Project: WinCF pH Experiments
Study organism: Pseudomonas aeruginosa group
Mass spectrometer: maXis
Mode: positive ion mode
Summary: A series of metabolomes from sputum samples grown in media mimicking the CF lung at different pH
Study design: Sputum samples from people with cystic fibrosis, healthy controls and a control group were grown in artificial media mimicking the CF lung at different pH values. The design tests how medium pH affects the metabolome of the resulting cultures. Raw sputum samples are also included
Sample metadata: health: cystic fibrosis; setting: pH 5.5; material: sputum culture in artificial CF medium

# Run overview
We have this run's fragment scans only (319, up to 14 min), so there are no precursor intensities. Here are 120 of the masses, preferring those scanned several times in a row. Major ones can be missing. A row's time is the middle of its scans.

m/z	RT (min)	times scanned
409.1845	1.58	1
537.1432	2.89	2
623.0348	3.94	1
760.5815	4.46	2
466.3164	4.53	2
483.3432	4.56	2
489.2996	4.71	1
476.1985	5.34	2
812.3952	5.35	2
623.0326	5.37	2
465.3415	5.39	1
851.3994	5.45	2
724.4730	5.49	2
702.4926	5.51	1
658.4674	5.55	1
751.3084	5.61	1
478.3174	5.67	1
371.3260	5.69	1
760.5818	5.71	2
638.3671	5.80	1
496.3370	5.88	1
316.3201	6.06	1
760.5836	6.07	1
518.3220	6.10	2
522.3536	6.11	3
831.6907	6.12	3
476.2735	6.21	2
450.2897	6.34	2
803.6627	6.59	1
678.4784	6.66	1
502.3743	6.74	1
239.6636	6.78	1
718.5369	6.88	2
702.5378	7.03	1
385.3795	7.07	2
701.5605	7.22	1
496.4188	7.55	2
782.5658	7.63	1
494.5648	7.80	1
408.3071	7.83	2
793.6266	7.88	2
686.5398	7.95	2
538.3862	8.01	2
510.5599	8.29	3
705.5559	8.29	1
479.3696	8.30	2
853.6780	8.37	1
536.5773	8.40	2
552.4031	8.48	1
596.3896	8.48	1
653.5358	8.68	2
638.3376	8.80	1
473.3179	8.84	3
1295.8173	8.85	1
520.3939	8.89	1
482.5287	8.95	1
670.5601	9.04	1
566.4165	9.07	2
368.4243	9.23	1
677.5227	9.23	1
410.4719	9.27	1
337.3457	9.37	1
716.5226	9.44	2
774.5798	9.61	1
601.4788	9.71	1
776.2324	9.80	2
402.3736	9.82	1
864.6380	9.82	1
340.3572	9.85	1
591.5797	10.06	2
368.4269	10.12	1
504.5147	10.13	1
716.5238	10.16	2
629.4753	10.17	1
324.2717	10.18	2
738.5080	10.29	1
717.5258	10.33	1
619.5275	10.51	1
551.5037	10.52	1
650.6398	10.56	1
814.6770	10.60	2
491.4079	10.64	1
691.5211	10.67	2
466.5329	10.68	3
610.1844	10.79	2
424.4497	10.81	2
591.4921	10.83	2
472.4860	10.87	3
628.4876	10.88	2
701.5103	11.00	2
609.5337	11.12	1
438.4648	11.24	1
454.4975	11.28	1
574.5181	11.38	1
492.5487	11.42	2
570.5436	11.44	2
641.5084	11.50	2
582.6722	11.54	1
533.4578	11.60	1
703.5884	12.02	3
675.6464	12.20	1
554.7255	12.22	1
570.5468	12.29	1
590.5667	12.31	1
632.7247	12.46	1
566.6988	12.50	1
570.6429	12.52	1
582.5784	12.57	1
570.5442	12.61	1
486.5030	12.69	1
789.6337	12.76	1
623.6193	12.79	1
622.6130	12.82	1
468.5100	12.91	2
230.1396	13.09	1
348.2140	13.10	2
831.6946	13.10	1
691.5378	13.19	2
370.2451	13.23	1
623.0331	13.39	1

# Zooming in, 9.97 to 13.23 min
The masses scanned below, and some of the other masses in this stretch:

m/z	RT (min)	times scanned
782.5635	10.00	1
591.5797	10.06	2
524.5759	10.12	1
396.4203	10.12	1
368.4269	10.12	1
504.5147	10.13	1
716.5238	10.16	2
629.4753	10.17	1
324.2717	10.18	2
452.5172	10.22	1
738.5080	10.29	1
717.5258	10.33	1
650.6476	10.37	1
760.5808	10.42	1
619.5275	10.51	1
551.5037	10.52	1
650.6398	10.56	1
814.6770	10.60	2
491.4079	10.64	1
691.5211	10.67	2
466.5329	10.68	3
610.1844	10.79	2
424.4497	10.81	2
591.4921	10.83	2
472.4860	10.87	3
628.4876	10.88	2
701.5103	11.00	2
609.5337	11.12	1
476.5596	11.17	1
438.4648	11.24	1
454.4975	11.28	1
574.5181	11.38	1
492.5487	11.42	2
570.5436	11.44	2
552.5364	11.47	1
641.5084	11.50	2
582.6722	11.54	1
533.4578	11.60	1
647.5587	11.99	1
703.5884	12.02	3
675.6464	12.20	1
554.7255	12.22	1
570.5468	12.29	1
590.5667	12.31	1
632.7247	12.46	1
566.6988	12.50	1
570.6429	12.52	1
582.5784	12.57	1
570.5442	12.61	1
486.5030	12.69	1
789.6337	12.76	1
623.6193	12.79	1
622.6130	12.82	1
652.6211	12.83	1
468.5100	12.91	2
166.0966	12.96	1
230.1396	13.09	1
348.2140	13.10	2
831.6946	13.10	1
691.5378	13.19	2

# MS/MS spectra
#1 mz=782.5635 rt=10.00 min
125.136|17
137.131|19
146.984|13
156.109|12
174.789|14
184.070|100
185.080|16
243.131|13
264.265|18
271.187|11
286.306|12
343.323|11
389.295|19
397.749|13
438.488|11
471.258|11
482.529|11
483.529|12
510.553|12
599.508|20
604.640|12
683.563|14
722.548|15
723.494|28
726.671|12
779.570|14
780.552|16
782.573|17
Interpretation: Ion formula probably C44H81NO8P+. A better scan would help confirm this.

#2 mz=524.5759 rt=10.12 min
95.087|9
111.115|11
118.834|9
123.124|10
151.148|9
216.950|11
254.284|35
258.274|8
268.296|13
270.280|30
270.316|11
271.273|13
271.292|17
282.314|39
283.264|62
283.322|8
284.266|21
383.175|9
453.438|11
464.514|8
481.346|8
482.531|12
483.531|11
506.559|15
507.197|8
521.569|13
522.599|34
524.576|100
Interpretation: Ion formula probably C35H74NO+.

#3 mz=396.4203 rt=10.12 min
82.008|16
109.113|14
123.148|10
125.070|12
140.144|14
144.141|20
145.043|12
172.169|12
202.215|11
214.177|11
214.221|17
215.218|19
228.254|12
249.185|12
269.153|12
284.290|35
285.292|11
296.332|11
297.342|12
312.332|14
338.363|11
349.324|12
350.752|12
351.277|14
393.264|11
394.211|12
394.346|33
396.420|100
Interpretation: Ion formula probably C26H54NO+. A better scan would help confirm this. Much of the strong signal is not assigned to this ion.

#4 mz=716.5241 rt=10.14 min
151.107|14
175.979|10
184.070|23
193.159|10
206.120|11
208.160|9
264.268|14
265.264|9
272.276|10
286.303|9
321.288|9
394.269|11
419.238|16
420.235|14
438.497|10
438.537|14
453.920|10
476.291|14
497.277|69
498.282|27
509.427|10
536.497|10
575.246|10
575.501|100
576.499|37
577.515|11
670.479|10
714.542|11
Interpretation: Ion formula probably C39H75NO8P+.

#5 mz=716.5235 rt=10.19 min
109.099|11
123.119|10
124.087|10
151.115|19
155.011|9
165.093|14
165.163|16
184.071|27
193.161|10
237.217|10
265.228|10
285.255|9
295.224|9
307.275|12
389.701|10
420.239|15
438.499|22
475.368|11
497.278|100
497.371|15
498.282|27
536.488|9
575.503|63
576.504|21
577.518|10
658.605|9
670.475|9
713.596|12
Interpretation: Ion formula C39H75NO8P+; adduct and structure open.

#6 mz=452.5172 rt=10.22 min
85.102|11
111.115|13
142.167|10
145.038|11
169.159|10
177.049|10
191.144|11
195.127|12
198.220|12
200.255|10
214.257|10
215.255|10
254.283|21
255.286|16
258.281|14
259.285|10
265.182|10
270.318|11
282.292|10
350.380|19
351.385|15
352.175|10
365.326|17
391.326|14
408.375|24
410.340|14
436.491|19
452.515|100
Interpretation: Ion formula probably C31H66N+. A better scan would help confirm this. Much of the strong signal is not assigned to this ion.

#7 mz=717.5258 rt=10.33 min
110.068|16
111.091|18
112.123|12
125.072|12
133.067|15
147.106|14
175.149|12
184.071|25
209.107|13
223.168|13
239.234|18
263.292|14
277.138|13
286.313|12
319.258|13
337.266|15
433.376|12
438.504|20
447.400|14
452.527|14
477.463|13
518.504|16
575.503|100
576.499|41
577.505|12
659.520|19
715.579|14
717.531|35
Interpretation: Small ions: 125.072 C6H9N2O+, 111.091 C6H11N2+.

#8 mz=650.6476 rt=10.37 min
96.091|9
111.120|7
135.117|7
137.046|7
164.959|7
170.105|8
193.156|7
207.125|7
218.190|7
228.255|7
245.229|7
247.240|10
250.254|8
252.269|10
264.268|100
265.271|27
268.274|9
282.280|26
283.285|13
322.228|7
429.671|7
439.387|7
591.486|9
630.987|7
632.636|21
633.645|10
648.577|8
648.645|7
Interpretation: [M+H]+ of Cer 18:1;O2/24:0, C42H83NO3 (rule-based lipid annotation).
Peak assignments: 135.117 C10H15+; 218.190 C15H24N+; 250.254 C17H32N+; 252.269 C17H34N+; 264.268 C18H34N+; 282.280 C18H36NO+; 632.636 C42H82NO2+ (H2O lost)

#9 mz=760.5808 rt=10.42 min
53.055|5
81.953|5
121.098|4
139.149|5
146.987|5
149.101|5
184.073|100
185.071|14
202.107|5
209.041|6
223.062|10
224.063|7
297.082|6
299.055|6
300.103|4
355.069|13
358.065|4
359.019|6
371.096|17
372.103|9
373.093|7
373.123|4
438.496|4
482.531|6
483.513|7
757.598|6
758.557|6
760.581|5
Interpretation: [M+H]+ of PC 34:1, C42H82NO8P (rule-based lipid annotation). Only the total of carbons and double bonds is known.
Peak assignments: 184.073 C5H15NO4P+; 202.107 C9H16NO4+; 482.531 C32H68NO+; 483.513 C32H67O2+; 760.581 C42H83NO8P+ precursor

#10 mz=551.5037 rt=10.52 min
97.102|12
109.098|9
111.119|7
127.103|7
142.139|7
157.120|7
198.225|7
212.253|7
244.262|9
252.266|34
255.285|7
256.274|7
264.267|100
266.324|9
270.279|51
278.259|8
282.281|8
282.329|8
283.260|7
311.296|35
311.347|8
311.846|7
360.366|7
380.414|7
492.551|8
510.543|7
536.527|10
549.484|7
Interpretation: Ion formula probably C35H67O4+. Much of the strong signal is not assigned to this ion.

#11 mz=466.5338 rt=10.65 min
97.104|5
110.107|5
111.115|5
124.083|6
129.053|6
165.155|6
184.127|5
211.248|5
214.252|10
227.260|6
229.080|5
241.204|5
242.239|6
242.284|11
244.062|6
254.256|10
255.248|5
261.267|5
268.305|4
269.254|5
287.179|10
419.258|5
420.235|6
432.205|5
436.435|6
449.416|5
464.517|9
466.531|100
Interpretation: Ion formula probably C32H68N+.

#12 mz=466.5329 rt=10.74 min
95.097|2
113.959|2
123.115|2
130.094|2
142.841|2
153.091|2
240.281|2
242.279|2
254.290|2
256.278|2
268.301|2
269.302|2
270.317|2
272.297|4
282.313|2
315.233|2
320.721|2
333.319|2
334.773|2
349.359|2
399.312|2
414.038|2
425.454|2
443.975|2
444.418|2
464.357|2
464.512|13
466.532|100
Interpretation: Ion formula probably C32H68N+. A better scan would help confirm this.

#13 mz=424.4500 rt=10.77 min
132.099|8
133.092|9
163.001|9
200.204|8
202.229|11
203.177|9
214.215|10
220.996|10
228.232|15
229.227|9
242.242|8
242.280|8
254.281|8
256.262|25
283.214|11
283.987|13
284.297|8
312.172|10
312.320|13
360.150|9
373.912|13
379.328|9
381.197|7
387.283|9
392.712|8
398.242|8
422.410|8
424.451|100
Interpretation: Ion formula probably C28H58NO+. A better scan would help confirm this.

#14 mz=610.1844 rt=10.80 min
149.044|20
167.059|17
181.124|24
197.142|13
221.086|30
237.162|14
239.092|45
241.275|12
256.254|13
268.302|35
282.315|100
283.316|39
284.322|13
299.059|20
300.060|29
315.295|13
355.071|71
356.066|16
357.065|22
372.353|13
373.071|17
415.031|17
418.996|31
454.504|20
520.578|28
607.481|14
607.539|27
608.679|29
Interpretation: Reads as siloxane background ion. A better scan would help confirm this.

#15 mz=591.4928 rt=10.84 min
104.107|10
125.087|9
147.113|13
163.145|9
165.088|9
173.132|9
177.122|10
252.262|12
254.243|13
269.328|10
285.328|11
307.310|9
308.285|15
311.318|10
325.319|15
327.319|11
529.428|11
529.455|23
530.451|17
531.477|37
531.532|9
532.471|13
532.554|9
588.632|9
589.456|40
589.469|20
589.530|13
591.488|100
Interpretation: Small ions: 173.132 C13H17+, 104.107 C5H14NO+. Possible markers: 104.107 (choline).

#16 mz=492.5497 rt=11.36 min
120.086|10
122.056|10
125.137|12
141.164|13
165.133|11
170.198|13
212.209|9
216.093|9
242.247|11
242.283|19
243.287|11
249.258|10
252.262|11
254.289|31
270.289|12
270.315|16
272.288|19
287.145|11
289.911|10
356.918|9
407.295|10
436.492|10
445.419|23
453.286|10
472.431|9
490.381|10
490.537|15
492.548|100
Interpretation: Small ions: 141.164 C10H21+.

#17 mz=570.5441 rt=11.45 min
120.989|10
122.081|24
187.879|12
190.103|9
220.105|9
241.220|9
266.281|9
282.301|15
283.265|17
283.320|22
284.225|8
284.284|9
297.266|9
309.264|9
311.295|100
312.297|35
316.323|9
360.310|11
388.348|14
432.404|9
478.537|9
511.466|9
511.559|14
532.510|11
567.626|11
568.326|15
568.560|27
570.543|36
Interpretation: Ion formula probably C35H72NO4+. A better scan would help confirm this.

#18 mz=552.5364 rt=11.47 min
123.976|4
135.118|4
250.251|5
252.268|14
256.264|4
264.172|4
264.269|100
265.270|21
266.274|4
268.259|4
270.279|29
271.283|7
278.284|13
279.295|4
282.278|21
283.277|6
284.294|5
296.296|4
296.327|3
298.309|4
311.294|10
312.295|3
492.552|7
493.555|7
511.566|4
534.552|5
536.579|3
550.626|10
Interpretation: [M+H]+ of Cer 18:1;O2/17:0, C35H69NO3 (rule-based lipid annotation).
Peak assignments: 250.251 C17H32N+; 252.268 C17H34N+; 256.264 C16H34NO+; 264.269 C18H34N+; 270.279 C17H36NO+; 278.284 C19H36N+; 282.278 C18H36NO+; 284.294 C18H38NO+; 298.309 C19H40NO+; 311.294 C20H39O2+

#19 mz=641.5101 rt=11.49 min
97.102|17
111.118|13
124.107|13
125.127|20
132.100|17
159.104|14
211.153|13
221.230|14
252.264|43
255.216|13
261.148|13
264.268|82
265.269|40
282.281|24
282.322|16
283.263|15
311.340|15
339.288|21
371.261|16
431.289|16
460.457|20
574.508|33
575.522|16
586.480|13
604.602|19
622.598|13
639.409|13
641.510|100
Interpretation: Ion formula probably C39H70NaO5+. Another ion of the same compound would help confirm this. Much of the strong signal is not assigned to this ion.

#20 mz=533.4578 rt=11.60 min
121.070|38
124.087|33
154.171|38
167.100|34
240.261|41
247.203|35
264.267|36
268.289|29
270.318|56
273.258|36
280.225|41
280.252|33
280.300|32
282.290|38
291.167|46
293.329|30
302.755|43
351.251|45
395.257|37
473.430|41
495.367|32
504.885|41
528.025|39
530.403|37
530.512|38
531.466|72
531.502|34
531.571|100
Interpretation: Ion formula probably C34H61O4+. Much of the strong signal is not assigned to this ion.

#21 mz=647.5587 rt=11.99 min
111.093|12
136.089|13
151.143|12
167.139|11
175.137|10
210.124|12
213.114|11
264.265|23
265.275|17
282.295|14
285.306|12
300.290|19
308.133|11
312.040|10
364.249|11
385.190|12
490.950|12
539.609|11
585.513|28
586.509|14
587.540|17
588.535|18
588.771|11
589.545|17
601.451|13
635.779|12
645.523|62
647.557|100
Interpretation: Mass differences fit C2H4O2 to 587.540. Small ions: 111.093 C6H11N2+.

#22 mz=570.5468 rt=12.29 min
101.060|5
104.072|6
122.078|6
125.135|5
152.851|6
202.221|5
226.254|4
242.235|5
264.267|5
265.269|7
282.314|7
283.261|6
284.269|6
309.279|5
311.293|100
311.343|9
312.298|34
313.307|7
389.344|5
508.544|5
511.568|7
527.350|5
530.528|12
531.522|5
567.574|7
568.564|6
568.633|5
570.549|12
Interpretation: Ion formula probably C35H72NO4+. A better scan would help confirm this.
Peak assignments: 101.060 C5H9O2+; 264.267 C18H34N+; 282.314 C19H40N+; 283.261 C18H35O2+; 309.279 C20H37O2+; 311.293 C20H39O2+; 508.544 C34H70NO+ (CH2O3 lost); 570.549 C35H72NO4+ precursor

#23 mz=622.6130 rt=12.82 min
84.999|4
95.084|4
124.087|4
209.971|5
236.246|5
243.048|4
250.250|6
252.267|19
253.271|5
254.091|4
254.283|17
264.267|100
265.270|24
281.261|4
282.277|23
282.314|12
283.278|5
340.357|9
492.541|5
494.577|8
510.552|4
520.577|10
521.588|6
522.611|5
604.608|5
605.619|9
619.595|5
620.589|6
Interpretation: Fragments are those of a ceramide. Mass fits Cer 18:1;O2/22:0, C40H79NO3, as [M+H]+.
Peak assignments: 252.267 C17H34N+; 254.283 C17H36N+; 264.267 C18H34N+; 282.277 C18H36NO+; 282.314 C19H40N+; 340.357 C22H46NO+

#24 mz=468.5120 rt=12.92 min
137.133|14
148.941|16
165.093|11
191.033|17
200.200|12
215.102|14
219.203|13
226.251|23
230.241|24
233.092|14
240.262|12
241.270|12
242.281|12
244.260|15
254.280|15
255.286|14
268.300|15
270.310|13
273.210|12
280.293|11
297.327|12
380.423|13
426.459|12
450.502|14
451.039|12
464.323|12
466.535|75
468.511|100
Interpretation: Ion formula probably C31H66NO+. A better scan would help confirm this. Much of the strong signal is not assigned to this ion.

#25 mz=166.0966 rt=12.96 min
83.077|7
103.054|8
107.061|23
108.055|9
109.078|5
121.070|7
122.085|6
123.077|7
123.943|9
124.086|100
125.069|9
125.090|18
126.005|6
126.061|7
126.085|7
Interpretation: Ion formula probably C8H12N3O+. A better scan would help confirm this.
Peak assignments: 108.055 C5H6N3+ (C3H6O lost); 124.086 C6H10N3+ (C2H2O lost)

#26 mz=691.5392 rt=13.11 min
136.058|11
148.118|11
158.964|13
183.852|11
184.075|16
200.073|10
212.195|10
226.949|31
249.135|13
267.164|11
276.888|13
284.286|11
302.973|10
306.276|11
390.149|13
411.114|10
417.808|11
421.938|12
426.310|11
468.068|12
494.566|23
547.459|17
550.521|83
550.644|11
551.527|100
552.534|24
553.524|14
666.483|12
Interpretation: Ion formula probably C37H76N2O7P+. A better scan would help confirm this.
Peak assignments: 249.135 C10H22N2O3P+; 494.566 C34H72N+; 550.521 C35H68NO3+; 552.534 C35H70NO3+

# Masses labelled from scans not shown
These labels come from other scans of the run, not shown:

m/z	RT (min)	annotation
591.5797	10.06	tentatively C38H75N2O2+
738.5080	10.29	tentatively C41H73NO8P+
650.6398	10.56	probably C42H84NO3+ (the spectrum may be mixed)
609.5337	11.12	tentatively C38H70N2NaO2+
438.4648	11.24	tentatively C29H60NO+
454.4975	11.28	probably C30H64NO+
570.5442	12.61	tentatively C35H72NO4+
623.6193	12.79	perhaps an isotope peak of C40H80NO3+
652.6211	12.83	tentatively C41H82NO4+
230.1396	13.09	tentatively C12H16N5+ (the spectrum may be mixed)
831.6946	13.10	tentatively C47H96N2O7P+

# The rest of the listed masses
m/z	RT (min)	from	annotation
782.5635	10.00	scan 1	tentatively C44H81NO8P+
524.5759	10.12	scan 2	tentatively C35H74NO+
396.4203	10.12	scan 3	tentatively C26H54NO+ (the spectrum may be mixed)
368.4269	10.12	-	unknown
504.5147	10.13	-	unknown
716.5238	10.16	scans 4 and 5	tentatively C39H75NO8P+
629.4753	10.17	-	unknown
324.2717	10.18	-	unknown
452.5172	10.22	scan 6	tentatively C31H66N+ (the spectrum may be mixed)
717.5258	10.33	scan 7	unknown
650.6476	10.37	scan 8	Cer 18:1;O2/24:0, C42H83NO3 [M+H]+
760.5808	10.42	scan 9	PC 34:1, C42H82NO8P [M+H]+
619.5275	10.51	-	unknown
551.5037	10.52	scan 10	tentatively C35H67O4+ (the spectrum may be mixed)
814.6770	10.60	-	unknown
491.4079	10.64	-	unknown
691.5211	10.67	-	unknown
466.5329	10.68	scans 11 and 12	tentatively C32H68N+
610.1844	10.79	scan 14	probably a siloxane background ion
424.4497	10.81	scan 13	tentatively C28H58NO+
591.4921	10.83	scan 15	unknown
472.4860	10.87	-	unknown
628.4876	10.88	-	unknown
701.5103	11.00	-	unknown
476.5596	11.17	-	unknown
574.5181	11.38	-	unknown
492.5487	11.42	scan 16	unknown
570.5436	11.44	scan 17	tentatively C35H72NO4+
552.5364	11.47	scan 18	Cer 18:1;O2/17:0, C35H69NO3 [M+H]+
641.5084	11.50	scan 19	tentatively C39H70NaO5+ (the spectrum may be mixed)
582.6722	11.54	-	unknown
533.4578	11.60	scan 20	tentatively C34H61O4+ (the spectrum may be mixed)
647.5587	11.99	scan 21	unknown
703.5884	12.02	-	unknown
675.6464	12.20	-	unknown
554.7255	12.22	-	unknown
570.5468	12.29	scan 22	tentatively C35H72NO4+
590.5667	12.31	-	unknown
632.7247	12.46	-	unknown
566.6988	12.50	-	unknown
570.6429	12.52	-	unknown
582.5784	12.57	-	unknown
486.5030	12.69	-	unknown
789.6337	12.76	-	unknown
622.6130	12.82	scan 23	Cer 18:1;O2/22:0, C40H79NO3 [M+H]+
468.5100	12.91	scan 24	tentatively C31H66NO+ (the spectrum may be mixed)
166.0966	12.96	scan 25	tentatively C8H12N3O+
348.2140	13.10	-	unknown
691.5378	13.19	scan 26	tentatively C37H76N2O7P+